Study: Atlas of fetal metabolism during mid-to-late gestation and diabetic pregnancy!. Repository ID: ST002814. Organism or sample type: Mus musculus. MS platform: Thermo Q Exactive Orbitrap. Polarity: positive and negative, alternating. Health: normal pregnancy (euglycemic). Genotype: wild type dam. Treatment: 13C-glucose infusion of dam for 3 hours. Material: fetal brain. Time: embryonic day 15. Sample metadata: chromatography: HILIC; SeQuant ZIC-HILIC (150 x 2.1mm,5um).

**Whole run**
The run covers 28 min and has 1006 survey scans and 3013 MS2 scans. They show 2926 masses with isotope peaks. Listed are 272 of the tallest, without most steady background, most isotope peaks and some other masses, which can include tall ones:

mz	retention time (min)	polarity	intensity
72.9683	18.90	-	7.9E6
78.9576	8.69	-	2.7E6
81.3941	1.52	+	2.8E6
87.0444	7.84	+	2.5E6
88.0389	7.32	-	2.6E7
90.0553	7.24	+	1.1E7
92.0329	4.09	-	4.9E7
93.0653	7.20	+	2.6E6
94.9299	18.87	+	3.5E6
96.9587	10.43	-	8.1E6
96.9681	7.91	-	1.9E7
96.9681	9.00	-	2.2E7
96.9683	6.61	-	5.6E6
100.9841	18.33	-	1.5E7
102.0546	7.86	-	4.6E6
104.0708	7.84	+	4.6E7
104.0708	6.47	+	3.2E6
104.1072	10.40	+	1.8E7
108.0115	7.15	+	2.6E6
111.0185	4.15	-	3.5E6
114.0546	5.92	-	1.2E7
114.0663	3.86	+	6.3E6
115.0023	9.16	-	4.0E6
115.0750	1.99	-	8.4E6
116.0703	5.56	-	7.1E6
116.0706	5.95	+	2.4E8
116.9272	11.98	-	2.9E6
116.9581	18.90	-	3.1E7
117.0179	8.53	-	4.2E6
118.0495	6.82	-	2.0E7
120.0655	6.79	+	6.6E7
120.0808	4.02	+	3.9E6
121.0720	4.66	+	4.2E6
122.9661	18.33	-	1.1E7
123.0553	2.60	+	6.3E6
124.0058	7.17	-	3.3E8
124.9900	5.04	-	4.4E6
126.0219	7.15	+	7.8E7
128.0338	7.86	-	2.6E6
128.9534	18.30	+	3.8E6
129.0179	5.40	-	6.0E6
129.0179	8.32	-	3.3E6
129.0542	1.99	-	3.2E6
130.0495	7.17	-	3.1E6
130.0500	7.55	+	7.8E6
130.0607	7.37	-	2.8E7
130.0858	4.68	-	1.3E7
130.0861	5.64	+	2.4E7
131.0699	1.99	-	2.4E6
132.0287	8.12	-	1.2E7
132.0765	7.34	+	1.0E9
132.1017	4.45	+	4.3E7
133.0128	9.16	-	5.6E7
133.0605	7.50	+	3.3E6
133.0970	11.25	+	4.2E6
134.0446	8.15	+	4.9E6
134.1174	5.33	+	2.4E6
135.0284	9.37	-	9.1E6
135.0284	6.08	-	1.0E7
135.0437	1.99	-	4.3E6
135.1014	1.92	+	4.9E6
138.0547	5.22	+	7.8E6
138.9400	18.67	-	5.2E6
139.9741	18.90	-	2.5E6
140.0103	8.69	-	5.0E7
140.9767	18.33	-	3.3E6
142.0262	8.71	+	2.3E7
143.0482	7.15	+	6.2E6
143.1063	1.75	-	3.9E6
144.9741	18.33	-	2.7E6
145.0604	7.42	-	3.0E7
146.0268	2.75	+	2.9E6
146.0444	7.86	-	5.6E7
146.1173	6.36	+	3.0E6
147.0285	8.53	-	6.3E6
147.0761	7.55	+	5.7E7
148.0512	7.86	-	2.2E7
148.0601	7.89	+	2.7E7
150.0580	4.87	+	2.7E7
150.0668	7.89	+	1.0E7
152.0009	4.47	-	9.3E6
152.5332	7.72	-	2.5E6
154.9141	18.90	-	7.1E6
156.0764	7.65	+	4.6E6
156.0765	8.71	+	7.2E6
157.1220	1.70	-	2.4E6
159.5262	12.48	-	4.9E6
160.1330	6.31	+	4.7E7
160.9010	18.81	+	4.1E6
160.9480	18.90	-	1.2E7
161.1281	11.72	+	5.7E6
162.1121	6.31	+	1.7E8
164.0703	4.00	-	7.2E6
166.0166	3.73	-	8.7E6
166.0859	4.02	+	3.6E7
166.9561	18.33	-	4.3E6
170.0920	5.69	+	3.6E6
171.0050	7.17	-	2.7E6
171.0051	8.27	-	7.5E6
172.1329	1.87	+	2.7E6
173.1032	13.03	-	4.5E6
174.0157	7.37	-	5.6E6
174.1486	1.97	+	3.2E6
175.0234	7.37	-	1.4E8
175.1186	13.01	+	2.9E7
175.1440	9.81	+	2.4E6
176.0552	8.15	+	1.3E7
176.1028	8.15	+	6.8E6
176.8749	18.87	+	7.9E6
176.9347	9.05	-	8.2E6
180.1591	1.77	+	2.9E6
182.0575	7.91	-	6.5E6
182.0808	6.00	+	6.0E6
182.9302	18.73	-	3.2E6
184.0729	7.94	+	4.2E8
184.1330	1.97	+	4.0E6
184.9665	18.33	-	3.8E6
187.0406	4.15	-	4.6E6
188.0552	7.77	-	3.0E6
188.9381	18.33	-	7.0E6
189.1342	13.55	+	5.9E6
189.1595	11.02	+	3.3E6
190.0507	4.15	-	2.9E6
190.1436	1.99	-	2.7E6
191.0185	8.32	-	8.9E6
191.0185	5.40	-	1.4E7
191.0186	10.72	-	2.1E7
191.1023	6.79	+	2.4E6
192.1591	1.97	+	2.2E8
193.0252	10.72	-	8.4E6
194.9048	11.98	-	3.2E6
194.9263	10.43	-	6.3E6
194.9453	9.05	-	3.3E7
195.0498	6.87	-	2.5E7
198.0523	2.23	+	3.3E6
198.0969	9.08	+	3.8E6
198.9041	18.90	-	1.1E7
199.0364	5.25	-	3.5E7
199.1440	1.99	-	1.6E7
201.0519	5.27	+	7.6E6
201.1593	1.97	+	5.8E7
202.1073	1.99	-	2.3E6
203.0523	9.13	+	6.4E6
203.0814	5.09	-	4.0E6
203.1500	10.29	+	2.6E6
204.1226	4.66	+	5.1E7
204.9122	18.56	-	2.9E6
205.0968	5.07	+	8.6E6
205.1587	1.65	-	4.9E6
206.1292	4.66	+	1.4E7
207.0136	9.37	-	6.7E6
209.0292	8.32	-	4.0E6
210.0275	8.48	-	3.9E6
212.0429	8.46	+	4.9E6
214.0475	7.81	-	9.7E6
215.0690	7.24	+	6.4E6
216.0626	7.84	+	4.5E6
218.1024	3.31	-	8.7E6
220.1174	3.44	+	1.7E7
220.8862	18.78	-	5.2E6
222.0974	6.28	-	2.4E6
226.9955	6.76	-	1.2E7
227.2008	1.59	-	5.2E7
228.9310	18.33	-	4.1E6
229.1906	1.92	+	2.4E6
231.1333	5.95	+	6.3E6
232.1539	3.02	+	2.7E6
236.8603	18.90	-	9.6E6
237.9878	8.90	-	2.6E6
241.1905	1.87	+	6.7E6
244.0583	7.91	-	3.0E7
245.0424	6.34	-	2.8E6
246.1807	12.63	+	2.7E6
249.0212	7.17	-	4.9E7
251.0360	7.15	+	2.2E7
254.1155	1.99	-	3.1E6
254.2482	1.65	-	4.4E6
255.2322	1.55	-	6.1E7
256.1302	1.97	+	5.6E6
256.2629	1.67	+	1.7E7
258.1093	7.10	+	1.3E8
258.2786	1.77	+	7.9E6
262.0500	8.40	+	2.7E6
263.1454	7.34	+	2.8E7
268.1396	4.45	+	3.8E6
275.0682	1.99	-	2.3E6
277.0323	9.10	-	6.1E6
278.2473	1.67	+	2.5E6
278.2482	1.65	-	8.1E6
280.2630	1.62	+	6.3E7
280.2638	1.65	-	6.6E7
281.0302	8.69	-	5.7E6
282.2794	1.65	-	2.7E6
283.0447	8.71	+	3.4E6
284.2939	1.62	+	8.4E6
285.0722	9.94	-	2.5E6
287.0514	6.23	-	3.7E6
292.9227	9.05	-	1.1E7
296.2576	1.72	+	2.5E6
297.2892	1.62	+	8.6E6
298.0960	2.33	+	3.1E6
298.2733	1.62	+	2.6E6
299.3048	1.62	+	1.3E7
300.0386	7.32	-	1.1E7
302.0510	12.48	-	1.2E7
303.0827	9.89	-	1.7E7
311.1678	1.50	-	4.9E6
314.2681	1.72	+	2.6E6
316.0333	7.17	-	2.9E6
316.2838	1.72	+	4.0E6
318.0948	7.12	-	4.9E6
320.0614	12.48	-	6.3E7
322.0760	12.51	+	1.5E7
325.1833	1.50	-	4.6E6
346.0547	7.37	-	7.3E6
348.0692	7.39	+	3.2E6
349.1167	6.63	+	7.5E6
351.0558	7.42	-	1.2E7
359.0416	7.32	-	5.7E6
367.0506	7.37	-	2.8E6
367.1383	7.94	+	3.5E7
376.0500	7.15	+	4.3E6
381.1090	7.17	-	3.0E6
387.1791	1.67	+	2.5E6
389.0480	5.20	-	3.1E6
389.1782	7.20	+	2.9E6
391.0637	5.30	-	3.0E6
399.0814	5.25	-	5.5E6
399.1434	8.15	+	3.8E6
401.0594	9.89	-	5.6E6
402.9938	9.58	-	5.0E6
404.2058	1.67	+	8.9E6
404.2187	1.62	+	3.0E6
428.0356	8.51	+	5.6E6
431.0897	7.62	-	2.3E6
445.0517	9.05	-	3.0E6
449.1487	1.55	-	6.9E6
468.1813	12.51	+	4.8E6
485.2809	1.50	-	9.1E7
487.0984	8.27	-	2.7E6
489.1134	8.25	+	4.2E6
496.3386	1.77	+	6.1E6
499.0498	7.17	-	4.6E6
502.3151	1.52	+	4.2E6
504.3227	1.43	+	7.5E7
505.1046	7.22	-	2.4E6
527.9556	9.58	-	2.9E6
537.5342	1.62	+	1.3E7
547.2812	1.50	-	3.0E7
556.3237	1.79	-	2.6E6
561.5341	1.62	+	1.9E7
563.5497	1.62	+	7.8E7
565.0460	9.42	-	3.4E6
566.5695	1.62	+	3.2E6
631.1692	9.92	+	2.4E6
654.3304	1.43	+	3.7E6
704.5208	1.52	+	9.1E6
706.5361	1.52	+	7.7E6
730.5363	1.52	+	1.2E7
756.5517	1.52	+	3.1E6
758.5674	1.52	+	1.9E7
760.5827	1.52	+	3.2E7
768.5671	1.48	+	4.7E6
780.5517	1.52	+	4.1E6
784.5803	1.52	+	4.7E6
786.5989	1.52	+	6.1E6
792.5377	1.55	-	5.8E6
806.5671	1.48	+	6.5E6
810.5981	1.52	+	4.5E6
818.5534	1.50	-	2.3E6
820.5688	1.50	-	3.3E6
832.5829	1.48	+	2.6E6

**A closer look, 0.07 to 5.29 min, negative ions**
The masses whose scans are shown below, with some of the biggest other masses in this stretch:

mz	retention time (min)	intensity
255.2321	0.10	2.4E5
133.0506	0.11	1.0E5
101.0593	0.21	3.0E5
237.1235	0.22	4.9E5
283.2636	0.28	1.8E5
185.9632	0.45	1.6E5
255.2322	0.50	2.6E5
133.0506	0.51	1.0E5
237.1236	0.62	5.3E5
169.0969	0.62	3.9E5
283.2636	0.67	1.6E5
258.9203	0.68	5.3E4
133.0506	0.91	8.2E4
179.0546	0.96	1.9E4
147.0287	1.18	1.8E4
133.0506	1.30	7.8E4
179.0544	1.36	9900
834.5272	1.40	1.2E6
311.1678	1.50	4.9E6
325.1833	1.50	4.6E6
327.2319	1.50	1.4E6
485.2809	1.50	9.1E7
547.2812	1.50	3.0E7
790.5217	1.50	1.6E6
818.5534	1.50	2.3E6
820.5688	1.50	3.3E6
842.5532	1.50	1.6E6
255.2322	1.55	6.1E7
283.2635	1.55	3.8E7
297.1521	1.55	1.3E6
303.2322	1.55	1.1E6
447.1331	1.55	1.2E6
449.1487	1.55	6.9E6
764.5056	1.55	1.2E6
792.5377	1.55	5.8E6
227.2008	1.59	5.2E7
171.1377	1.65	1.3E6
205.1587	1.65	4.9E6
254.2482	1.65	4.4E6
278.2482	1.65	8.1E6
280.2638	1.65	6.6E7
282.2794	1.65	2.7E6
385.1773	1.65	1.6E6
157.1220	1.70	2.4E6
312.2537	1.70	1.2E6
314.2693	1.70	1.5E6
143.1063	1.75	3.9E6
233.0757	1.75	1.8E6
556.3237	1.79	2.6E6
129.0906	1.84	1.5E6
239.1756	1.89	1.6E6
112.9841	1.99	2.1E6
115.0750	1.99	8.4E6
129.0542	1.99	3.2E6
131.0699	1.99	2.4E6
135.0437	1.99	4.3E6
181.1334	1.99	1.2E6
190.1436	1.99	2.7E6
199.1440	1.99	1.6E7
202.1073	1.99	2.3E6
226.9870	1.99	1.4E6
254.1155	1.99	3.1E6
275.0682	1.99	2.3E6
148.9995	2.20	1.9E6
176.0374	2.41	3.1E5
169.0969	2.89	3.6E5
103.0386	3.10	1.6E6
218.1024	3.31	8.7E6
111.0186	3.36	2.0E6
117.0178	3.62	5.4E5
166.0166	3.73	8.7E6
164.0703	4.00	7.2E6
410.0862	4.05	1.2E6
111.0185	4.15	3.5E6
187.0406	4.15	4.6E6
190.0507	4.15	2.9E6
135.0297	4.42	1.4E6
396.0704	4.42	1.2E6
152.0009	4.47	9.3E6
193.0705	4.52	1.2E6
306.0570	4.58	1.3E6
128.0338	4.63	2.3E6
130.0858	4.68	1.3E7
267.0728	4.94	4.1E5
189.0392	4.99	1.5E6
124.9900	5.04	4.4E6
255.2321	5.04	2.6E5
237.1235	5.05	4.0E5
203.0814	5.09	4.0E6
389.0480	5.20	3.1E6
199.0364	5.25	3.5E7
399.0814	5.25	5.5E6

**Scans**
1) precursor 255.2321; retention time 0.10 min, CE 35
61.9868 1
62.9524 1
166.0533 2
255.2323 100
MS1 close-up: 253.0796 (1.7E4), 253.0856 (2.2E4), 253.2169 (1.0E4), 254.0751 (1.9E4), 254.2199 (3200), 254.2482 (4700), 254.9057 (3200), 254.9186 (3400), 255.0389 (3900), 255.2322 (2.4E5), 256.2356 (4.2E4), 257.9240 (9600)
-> The ion is C16H31O2-.

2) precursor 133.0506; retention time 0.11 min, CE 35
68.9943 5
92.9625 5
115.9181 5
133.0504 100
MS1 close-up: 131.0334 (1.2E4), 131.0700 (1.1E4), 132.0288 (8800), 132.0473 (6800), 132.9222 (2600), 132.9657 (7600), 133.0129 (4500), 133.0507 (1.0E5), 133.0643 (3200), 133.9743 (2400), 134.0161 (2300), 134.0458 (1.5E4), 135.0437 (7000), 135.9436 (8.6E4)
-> Tentative composition C5H9O4-.

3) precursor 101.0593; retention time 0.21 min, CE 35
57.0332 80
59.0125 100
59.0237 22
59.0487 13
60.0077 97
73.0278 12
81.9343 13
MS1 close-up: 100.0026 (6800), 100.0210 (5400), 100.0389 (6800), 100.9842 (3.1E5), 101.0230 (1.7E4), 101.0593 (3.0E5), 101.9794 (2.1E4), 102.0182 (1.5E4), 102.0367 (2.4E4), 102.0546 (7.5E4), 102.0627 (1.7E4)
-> Losses from the precursor: C3H6 to 59.0125. The spectrum may be mixed.

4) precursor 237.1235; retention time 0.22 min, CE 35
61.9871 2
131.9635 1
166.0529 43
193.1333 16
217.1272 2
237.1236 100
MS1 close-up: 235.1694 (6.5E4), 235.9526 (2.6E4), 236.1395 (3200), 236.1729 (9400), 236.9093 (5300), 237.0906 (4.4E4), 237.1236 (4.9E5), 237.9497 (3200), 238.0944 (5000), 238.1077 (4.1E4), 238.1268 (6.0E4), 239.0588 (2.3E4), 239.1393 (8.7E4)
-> Tentative composition C12H17N2O3-. This scan alone may not settle the call.

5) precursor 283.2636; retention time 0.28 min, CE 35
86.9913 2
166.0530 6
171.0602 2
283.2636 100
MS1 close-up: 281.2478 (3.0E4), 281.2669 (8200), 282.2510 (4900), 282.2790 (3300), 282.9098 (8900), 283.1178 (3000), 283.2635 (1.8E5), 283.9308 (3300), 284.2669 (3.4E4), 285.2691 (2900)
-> The ion is C18H35O2-.

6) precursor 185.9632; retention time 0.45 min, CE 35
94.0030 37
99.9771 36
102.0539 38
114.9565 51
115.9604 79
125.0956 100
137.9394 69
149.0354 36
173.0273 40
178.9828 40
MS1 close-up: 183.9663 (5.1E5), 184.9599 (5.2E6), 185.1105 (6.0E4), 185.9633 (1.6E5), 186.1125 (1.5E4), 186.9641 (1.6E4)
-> Likely inorganic or metal-containing ion.

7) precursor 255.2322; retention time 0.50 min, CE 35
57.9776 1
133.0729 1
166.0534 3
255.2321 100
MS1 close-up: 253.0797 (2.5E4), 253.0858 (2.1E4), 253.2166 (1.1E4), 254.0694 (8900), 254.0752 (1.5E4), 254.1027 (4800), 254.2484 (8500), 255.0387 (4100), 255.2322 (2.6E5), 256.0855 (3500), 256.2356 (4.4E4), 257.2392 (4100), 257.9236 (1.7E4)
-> The ion is C16H31O2-.

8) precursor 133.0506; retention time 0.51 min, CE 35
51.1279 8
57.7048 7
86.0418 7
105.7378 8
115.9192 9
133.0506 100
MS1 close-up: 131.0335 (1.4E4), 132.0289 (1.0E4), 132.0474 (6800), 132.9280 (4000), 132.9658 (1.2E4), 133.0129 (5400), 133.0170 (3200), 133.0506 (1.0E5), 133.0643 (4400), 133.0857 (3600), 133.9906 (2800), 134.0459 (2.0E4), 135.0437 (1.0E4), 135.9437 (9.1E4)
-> Tentative composition C5H9O4-. This scan alone may not settle the call.

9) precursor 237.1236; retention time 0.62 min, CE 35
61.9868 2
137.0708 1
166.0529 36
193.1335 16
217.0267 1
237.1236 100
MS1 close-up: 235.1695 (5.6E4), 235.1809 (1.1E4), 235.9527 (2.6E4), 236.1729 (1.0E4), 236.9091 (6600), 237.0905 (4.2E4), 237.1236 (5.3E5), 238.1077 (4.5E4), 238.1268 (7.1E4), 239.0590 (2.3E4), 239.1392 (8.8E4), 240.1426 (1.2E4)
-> Tentative composition C12H17N2O3-. This scan alone may not settle the call.

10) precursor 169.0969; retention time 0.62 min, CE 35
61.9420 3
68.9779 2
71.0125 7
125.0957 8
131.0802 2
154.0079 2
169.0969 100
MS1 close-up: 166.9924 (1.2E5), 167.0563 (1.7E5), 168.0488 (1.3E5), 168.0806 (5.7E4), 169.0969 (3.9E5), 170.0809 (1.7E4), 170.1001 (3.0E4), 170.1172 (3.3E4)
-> The ion is C8H13N2O2-. This scan alone may not settle the call.

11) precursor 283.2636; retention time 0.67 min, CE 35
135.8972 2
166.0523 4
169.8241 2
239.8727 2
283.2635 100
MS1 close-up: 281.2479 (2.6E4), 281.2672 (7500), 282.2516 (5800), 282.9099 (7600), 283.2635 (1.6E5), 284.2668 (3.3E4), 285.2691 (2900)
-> The ion is C18H35O2-.

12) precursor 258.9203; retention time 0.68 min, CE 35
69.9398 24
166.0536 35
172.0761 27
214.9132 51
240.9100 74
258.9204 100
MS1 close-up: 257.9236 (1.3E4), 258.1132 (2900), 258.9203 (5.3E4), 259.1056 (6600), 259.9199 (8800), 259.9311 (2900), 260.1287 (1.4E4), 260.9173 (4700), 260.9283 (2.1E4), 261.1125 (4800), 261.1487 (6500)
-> Likely inorganic or metal-containing ion. This scan alone may not settle the call.

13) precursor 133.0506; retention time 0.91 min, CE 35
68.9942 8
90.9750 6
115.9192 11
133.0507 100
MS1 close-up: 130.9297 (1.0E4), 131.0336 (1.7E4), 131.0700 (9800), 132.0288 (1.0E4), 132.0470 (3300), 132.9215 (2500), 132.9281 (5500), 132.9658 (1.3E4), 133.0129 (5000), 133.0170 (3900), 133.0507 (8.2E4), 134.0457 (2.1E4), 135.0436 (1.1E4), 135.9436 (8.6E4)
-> The ion is C5H9O4-. This scan alone may not settle the call.

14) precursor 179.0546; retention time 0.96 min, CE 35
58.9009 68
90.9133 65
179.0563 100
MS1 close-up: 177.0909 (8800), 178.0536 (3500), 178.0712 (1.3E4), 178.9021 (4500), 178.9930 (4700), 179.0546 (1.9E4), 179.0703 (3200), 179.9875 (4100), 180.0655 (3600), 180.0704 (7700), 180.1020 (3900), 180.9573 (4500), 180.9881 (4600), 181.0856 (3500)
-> Tentative composition C6H11O6-. Another ion of the same compound would help confirm this.

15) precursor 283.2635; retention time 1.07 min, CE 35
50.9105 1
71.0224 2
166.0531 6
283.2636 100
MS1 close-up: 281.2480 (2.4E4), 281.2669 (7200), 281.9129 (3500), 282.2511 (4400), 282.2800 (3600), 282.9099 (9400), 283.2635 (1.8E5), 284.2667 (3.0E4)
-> The ion is C18H35O2-.

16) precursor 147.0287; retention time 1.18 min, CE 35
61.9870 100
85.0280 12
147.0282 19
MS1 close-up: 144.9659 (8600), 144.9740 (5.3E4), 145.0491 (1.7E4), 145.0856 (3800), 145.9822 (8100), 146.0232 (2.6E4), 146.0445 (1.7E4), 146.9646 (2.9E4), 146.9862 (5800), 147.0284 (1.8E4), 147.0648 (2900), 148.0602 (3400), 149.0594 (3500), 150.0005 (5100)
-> Tentative composition C5H7O5-. This scan alone may not settle the call. Much of the strong signal is not assigned to this ion. The spectrum may be mixed.

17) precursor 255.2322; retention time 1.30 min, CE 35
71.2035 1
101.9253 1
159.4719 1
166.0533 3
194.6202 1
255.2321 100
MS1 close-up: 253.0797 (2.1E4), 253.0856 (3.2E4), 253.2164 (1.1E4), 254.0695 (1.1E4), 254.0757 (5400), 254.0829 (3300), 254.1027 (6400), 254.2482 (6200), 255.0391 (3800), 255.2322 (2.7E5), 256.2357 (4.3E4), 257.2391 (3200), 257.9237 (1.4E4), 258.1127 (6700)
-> The ion is C16H31O2-. This scan alone may not settle the call.

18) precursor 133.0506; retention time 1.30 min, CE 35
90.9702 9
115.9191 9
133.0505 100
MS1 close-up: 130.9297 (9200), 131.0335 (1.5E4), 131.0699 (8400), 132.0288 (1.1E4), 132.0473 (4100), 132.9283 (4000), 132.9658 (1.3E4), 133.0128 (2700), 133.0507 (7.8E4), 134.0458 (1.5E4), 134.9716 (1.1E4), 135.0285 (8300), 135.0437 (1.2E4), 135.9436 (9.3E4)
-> The ion is C5H9O4-. This scan alone may not settle the call.

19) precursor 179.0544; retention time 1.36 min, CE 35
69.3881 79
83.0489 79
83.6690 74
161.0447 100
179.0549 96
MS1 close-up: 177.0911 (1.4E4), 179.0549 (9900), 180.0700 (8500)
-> Tentative composition C6H11O6-. Another ion of the same compound would help confirm this.

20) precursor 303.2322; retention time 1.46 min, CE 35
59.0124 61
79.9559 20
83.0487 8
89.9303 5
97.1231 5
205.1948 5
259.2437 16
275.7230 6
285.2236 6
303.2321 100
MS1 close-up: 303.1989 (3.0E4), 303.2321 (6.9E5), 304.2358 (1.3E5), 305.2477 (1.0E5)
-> The ion is C20H31O2-. This scan alone may not settle the call.

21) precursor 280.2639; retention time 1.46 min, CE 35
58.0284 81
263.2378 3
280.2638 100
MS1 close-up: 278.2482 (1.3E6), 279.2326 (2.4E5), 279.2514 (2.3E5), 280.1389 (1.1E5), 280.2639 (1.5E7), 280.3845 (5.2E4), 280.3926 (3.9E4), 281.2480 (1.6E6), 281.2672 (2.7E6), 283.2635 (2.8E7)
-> The ion is C18H34NO-.

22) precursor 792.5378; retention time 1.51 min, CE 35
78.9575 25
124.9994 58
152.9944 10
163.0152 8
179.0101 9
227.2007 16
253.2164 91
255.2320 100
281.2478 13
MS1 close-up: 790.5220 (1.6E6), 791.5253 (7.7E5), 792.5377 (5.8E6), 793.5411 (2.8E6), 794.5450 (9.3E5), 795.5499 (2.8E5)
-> Tentatively CCCCCCCCCCCCCCCC(=O)OCC(COP(=O)(O)OCCNC(=O)OCCOC)OC(=O)CCCCCCCCCCCCCCC or a related isomer (C41H80NO11P, [M-H]-).
Peak assignments:
- 281.2478 = C18H33O2-
- 255.2320 = C16H31O2-
- 253.2164 = C16H29O2-
- 227.2007 = C14H27O2-

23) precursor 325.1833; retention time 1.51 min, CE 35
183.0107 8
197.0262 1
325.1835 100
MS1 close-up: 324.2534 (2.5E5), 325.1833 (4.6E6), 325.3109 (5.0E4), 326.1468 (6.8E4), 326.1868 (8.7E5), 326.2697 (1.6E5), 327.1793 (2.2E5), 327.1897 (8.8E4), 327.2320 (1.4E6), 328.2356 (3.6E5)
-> The ion is C18H29O3S-. This scan alone may not settle the call.

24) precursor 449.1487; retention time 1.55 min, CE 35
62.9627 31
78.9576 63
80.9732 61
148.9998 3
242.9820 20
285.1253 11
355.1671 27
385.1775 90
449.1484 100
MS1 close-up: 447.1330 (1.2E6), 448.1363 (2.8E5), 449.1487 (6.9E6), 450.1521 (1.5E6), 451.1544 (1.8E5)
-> Likely formula C19H32O8P2 ([M-H]-, ion C19H31O8P2-).

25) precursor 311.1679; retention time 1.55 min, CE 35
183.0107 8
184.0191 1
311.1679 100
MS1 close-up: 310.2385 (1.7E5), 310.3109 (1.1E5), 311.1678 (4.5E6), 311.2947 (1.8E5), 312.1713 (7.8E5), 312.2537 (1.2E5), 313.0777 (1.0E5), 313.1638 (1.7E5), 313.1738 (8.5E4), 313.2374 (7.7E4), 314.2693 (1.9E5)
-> Tentative composition C17H27O3S-. This scan alone may not settle the call.

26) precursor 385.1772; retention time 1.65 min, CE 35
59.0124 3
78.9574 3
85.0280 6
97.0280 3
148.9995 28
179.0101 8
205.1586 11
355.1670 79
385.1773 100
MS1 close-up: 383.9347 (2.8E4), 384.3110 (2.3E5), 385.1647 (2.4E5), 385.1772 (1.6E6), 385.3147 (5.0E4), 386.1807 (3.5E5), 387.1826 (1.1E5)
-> Likely metal adduct ion.

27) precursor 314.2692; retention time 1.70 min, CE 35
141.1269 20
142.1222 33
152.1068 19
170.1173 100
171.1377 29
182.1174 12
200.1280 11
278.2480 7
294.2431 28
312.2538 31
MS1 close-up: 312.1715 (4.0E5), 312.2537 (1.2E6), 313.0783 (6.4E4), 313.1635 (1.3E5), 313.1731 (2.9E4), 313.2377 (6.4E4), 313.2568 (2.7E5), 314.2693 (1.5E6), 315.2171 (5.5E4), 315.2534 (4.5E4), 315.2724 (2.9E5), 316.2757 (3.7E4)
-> The ion is C18H36NO3-.

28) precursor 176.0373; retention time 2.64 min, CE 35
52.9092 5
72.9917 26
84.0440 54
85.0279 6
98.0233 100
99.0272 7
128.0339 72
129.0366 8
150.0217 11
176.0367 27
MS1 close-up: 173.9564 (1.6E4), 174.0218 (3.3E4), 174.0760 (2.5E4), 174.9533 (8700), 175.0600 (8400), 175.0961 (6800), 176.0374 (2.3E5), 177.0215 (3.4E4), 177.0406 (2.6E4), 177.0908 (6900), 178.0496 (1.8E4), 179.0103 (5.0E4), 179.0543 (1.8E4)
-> The ion is C6H10NO3S-. This scan alone may not settle the call.

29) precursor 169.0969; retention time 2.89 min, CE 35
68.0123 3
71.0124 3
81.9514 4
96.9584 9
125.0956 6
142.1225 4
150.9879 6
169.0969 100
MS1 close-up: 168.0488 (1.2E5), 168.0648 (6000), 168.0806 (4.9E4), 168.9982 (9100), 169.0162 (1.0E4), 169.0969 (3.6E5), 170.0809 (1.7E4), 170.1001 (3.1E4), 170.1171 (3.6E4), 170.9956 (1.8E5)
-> Tentative composition C8H13N2O2-. This spectrum alone may not be enough to confirm it.

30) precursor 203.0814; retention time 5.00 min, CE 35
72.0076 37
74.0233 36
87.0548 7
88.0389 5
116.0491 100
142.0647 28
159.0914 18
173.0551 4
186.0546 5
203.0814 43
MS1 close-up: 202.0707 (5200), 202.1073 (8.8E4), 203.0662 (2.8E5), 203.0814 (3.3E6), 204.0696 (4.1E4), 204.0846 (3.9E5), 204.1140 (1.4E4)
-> Tentative composition C11H11N2O2-. This spectrum alone may not be enough to confirm it.

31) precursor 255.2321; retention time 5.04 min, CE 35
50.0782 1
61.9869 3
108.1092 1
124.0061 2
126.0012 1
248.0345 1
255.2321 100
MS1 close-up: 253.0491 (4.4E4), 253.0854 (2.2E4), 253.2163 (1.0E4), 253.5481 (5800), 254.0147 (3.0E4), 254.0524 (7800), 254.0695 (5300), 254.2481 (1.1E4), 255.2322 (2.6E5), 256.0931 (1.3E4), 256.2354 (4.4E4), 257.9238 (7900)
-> Tentative composition C16H31O2-.

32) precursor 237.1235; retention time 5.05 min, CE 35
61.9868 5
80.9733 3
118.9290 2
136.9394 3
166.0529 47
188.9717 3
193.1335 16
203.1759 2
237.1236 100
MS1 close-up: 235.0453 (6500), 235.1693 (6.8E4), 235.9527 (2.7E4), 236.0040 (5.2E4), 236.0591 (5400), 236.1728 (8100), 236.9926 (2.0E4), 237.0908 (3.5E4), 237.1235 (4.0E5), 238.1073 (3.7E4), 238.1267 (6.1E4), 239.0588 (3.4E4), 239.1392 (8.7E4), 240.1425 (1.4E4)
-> Tentative composition C12H17N2O3-. This scan alone may not settle the call.

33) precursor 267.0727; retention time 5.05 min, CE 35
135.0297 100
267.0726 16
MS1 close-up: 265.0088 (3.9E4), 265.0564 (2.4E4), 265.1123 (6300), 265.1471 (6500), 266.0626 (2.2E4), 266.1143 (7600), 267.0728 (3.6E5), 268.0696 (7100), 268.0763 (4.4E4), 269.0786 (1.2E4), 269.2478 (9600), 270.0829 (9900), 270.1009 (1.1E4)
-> Tentatively Inosine, O=c1nc[nH]c2c1ncn2C1OC(CO)C(O)C1O or a related isomer (C10H12N4O5, [M-H]-).
Chance of each structure for C10H12N4O5 [M-H]-:
- 0.48 Inosine, O=c1nc[nH]c2c1ncn2C1OC(CO)C(O)C1O
- 0.06 Allopurinol riboside, OCC1OC(n2ncc3c(O)ncnc32)C(O)C1O
- 0.04 2-(hydroxymethyl)-5-(7H-purin-6-yloxy)oxolane-3,4-diol, OCC1OC(Oc2ncnc3nc[nH]c23)C(O)C1O
- 0.04 2-(hydroxymethyl)-5-(2-hydroxypurin-9-yl)oxolane-3,4-diol, O=c1nc2c(c[nH]1)ncn2C1OC(CO)C(O)C1O
- 0.38 none of these
Peak assignments:
- 267.0726 = C10H11N4O5- precursor
- 135.0297 = C4H7O5-

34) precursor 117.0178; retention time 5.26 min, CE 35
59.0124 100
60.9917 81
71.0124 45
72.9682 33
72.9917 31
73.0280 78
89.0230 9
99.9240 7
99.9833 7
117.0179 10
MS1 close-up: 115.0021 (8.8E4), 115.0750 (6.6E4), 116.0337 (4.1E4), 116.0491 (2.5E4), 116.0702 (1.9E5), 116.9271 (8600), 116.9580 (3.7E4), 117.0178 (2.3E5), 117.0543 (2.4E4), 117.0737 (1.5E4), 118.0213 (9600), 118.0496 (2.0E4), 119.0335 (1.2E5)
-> Losses from the precursor: CO2 to 73.0280, CH2O2 to 71.0124.

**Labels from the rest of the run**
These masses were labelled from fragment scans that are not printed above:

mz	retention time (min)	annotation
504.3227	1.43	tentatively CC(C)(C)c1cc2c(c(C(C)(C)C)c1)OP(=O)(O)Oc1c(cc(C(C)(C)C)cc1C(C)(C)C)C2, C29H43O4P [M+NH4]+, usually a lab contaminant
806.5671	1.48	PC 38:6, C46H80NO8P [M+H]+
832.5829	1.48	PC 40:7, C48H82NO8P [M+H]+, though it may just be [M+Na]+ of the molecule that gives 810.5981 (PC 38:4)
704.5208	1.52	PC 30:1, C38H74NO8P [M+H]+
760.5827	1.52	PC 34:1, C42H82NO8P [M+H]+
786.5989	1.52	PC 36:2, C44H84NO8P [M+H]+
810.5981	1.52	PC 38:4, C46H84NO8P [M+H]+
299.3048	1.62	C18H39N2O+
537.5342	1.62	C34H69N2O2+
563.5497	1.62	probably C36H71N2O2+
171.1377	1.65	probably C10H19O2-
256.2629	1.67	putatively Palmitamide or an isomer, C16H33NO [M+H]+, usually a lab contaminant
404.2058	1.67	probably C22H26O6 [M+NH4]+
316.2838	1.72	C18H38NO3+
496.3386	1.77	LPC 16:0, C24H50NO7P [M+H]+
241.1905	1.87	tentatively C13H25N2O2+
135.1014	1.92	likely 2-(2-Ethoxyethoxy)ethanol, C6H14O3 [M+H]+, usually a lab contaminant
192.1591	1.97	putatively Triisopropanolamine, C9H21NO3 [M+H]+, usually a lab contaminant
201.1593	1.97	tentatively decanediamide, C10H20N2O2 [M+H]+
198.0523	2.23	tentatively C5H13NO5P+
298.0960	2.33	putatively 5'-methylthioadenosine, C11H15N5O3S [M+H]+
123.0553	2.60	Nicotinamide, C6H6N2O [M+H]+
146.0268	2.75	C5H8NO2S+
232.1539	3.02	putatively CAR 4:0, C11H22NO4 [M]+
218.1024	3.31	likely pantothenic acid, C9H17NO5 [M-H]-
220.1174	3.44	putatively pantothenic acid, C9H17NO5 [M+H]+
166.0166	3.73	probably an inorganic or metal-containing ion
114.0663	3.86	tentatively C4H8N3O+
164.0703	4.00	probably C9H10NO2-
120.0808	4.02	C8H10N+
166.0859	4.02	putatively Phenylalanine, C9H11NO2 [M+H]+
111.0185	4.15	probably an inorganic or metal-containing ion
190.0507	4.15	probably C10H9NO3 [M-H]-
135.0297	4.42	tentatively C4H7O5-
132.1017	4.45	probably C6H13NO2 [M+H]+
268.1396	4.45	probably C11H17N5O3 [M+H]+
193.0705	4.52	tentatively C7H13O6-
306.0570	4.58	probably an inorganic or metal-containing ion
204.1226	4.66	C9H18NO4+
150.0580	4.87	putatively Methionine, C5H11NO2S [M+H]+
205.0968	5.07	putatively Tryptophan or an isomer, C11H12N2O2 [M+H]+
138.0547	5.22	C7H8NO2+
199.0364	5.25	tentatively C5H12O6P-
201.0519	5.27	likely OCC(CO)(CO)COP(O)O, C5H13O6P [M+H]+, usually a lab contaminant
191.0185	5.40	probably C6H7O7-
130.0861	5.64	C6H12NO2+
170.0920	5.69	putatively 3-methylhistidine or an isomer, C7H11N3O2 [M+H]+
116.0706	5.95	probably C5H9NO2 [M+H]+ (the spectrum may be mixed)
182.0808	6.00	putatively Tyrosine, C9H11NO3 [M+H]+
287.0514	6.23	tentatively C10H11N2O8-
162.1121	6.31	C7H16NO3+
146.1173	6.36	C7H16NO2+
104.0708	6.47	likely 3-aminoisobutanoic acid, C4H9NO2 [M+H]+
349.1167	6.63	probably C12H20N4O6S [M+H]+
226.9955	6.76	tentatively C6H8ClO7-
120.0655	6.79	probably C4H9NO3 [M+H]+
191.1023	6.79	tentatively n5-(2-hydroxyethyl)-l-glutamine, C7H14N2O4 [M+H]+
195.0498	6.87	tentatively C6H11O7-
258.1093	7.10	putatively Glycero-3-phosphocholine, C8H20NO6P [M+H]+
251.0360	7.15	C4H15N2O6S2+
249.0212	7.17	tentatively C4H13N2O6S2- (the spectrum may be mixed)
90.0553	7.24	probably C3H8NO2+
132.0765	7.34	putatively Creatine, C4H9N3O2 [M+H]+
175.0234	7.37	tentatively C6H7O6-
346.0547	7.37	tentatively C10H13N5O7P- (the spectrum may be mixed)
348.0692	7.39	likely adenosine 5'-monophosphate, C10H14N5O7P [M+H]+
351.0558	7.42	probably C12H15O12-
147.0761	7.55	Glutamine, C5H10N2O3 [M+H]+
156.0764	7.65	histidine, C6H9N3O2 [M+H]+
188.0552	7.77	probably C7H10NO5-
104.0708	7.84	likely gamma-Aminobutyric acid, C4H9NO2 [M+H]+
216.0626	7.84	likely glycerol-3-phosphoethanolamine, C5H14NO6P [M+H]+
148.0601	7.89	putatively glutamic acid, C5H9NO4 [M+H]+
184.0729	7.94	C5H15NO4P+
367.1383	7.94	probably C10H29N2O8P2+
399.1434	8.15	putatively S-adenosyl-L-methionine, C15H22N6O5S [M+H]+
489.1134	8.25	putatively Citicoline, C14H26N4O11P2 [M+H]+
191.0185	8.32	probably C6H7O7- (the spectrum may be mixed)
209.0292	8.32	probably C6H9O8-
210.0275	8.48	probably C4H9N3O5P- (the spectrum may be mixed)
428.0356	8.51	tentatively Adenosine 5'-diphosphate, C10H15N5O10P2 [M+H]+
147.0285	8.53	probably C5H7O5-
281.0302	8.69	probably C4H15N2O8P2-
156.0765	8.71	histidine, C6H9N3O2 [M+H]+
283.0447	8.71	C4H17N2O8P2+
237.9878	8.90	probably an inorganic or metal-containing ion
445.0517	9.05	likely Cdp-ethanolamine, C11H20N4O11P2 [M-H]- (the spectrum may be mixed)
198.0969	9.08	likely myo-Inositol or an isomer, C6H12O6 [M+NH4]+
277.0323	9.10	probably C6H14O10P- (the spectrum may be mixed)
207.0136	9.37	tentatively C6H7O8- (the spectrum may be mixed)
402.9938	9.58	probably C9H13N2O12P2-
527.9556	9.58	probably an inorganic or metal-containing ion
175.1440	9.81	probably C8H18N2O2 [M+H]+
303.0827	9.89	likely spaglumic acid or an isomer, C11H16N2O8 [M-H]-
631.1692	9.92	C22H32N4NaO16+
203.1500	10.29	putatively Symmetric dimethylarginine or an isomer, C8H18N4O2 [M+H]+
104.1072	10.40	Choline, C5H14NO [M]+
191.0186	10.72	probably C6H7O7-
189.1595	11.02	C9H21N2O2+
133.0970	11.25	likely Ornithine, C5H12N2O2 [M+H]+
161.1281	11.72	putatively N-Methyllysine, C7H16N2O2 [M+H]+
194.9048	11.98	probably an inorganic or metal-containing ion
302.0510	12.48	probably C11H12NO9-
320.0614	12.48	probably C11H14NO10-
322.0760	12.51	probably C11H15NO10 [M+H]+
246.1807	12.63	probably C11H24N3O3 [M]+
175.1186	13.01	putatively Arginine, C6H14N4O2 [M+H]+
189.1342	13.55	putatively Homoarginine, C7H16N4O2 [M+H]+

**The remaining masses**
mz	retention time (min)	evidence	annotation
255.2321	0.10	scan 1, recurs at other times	probably C16H31O2- (perhaps background, or a peak's tail)
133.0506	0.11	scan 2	tentatively C5H9O4-
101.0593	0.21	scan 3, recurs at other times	unknown (perhaps background, or a peak's tail)
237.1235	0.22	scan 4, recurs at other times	tentatively C12H17N2O3- (perhaps background, or a peak's tail)
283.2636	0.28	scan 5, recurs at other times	probably C18H35O2- (perhaps background, or a peak's tail)
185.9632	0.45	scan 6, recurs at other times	probably an inorganic or metal-containing ion (perhaps background, or a peak's tail)
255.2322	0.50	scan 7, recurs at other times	probably C16H31O2- (perhaps background, or a peak's tail)
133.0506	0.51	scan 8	tentatively C5H9O4-
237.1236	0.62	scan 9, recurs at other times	tentatively C12H17N2O3- (perhaps background, or a peak's tail)
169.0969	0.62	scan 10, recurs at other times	probably C8H13N2O2- (perhaps background, or a peak's tail)
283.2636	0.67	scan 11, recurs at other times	probably C18H35O2- (perhaps background, or a peak's tail)
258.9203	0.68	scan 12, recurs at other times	probably an inorganic or metal-containing ion (perhaps background, or a peak's tail)
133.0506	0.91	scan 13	probably C5H9O4-
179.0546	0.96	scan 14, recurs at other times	tentatively C6H11O6- (perhaps background, or a peak's tail)
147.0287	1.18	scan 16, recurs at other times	tentatively C5H7O5- (the spectrum may be mixed) (perhaps background, or a peak's tail)
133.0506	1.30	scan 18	probably C5H9O4-
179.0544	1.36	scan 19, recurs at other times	tentatively C6H11O6- (perhaps background, or a peak's tail)
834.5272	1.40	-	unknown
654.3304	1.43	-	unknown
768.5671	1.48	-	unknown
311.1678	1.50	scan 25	tentatively C17H27O3S-
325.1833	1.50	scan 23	probably C18H29O3S-
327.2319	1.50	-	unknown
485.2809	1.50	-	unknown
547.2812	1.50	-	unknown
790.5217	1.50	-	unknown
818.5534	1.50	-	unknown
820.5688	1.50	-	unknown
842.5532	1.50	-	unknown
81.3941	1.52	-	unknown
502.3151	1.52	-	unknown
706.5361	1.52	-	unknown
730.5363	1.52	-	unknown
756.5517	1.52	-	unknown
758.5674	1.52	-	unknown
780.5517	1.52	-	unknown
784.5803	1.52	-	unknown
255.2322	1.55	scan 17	probably C16H31O2-
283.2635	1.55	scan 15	probably C18H35O2-
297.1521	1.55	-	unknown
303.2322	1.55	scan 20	probably C20H31O2-
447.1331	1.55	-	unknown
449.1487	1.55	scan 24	probably C19H32O8P2 [M-H]-
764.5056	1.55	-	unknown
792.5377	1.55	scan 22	tentatively CCCCCCCCCCCCCCCC(=O)OCC(COP(=O)(O)OCCNC(=O)OCCOC)OC(=O)CCCCCCCCCCCCCCC or an isomer, C41H80NO11P [M-H]-
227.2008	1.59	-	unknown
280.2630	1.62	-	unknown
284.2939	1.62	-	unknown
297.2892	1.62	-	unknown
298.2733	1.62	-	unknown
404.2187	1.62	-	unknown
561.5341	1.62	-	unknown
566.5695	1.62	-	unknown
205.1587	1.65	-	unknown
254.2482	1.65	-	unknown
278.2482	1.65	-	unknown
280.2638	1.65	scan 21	probably C18H34NO-
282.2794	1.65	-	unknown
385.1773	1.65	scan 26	probably a metal adduct ion
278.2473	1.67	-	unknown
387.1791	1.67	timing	probably [M+H]+ of the molecule that gives 404.2058 (C22H26O6)
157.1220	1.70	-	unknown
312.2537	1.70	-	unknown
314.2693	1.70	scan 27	probably C18H36NO3-
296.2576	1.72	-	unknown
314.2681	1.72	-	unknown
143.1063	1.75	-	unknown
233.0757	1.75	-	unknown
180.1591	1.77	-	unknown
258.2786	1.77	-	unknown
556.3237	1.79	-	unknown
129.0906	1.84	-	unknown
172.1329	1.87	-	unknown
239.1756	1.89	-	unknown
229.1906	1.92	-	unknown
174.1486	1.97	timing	probably [M+H-H2O]+ of the molecule that gives 192.1591 (putatively Triisopropanolamine), usually a lab contaminant
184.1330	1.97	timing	probably [M+H-NH3]+ of the molecule that gives 201.1593 (tentatively decanediamide)
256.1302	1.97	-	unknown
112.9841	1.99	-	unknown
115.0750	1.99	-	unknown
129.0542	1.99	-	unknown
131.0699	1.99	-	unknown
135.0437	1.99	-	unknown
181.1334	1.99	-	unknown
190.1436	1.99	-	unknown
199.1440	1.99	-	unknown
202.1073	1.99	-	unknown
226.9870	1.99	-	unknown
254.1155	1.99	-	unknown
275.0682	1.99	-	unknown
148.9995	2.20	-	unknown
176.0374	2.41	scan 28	probably C6H10NO3S-
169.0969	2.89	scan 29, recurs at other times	tentatively C8H13N2O2- (perhaps background, or a peak's tail)
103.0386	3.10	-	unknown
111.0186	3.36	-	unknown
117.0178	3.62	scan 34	unknown
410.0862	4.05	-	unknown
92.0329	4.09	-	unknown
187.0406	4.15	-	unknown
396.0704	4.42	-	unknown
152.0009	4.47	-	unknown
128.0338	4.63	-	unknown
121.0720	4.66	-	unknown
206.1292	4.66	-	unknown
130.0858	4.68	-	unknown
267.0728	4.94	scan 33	tentatively Inosine or an isomer, C10H12N4O5 [M-H]-
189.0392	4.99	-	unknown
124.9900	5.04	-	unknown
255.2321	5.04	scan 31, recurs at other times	tentatively C16H31O2- (perhaps background, or a peak's tail)
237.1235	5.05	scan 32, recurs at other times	tentatively C12H17N2O3- (perhaps background, or a peak's tail)
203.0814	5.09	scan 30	tentatively C11H11N2O2-
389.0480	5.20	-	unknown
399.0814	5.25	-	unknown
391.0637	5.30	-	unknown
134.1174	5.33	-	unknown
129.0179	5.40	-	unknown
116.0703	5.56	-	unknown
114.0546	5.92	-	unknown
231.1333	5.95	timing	probably [2M+H]+ of the molecule that gives 116.0706 (C5H9NO2)
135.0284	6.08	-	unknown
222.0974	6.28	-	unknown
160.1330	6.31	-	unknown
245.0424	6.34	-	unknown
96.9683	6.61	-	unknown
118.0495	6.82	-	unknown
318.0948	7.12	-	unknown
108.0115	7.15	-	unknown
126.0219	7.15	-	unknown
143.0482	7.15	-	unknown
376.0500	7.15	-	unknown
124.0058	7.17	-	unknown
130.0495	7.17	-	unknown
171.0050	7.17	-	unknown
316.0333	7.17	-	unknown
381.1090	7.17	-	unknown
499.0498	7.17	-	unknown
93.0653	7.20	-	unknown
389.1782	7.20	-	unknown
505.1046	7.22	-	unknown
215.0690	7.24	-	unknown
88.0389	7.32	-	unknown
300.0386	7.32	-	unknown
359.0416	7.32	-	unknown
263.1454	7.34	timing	probably [2M+H]+ of the molecule that gives 132.0765 (putatively Creatine)
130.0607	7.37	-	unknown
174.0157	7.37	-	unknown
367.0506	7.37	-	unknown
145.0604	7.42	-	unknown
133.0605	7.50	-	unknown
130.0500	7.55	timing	probably [M+H-NH3]+ of the molecule that gives 147.0761 (Glutamine)
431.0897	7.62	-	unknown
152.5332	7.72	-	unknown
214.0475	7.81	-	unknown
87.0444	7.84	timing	probably [M+H-NH3]+ of the molecule that gives 104.0708 (likely gamma-Aminobutyric acid)
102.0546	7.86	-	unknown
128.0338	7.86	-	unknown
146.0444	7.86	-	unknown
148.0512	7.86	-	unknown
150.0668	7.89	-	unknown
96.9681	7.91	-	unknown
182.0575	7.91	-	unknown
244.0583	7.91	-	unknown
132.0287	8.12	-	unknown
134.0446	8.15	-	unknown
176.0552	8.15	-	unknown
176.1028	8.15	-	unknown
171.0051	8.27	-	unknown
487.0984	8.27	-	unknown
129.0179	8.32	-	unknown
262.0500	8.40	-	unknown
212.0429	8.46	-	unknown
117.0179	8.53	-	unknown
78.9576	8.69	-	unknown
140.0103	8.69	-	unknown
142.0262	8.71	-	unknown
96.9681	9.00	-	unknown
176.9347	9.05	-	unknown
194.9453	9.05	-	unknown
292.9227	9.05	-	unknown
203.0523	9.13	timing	probably [M+Na]+ of the molecule that gives 198.0969 (likely myo-Inositol or an isomer)
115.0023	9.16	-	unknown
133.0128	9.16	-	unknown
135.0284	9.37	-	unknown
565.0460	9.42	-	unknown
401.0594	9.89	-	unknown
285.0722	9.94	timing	probably [M-H-H2O]- of the molecule that gives 303.0827 (likely spaglumic acid or an isomer)
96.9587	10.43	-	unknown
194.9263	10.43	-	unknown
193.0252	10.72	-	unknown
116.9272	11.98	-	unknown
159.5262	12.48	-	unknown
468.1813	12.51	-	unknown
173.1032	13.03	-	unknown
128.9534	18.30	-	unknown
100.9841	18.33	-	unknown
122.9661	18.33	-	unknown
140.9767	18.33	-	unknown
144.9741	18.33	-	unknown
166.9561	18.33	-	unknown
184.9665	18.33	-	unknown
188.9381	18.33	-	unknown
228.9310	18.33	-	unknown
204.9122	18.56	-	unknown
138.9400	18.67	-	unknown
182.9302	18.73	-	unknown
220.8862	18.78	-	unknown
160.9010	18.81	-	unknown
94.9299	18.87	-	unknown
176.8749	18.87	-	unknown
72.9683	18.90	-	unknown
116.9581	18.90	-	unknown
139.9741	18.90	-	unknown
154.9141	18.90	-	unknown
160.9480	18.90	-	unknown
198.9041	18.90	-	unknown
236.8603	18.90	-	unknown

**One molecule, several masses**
- At 1.67 min, 2 masses probably come from one molecule, C22H26O6: 404.2058 [M+NH4]+ and 387.1791 [M+H]+.
- At 1.97 min, 2 masses probably come from one molecule, putatively Triisopropanolamine (C9H21NO3), usually a lab contaminant: 192.1591 [M+H]+ and 174.1486 [M+H-H2O]+.
- At 1.97 min, 2 masses probably come from one molecule, tentatively decanediamide (C10H20N2O2): 201.1593 [M+H]+ and 184.1330 [M+H-NH3]+.
- At 5.95 min, 2 masses probably come from one molecule, C5H9NO2: 116.0706 [M+H]+ and 231.1333 [2M+H]+.
- At 7.34 min, 2 masses probably come from one molecule, putatively Creatine (C4H9N3O2): 132.0765 [M+H]+ and 263.1454 [2M+H]+.
- At 7.55 min, 2 masses probably come from one molecule, Glutamine (C5H10N2O3): 147.0761 [M+H]+ and 130.0500 [M+H-NH3]+.
- At 7.84 min, 2 masses probably come from one molecule, likely gamma-Aminobutyric acid (C4H9NO2): 104.0708 [M+H]+ and 87.0444 [M+H-NH3]+.
- At 9.08 min, 2 masses probably come from one molecule, likely myo-Inositol or an isomer (C6H12O6): 198.0969 [M+NH4]+ and 203.0523 [M+Na]+.
- At 9.89 min, 2 masses probably come from one molecule, likely spaglumic acid or an isomer (C11H16N2O8): 303.0827 [M-H]- and 285.0722 [M-H-H2O]-.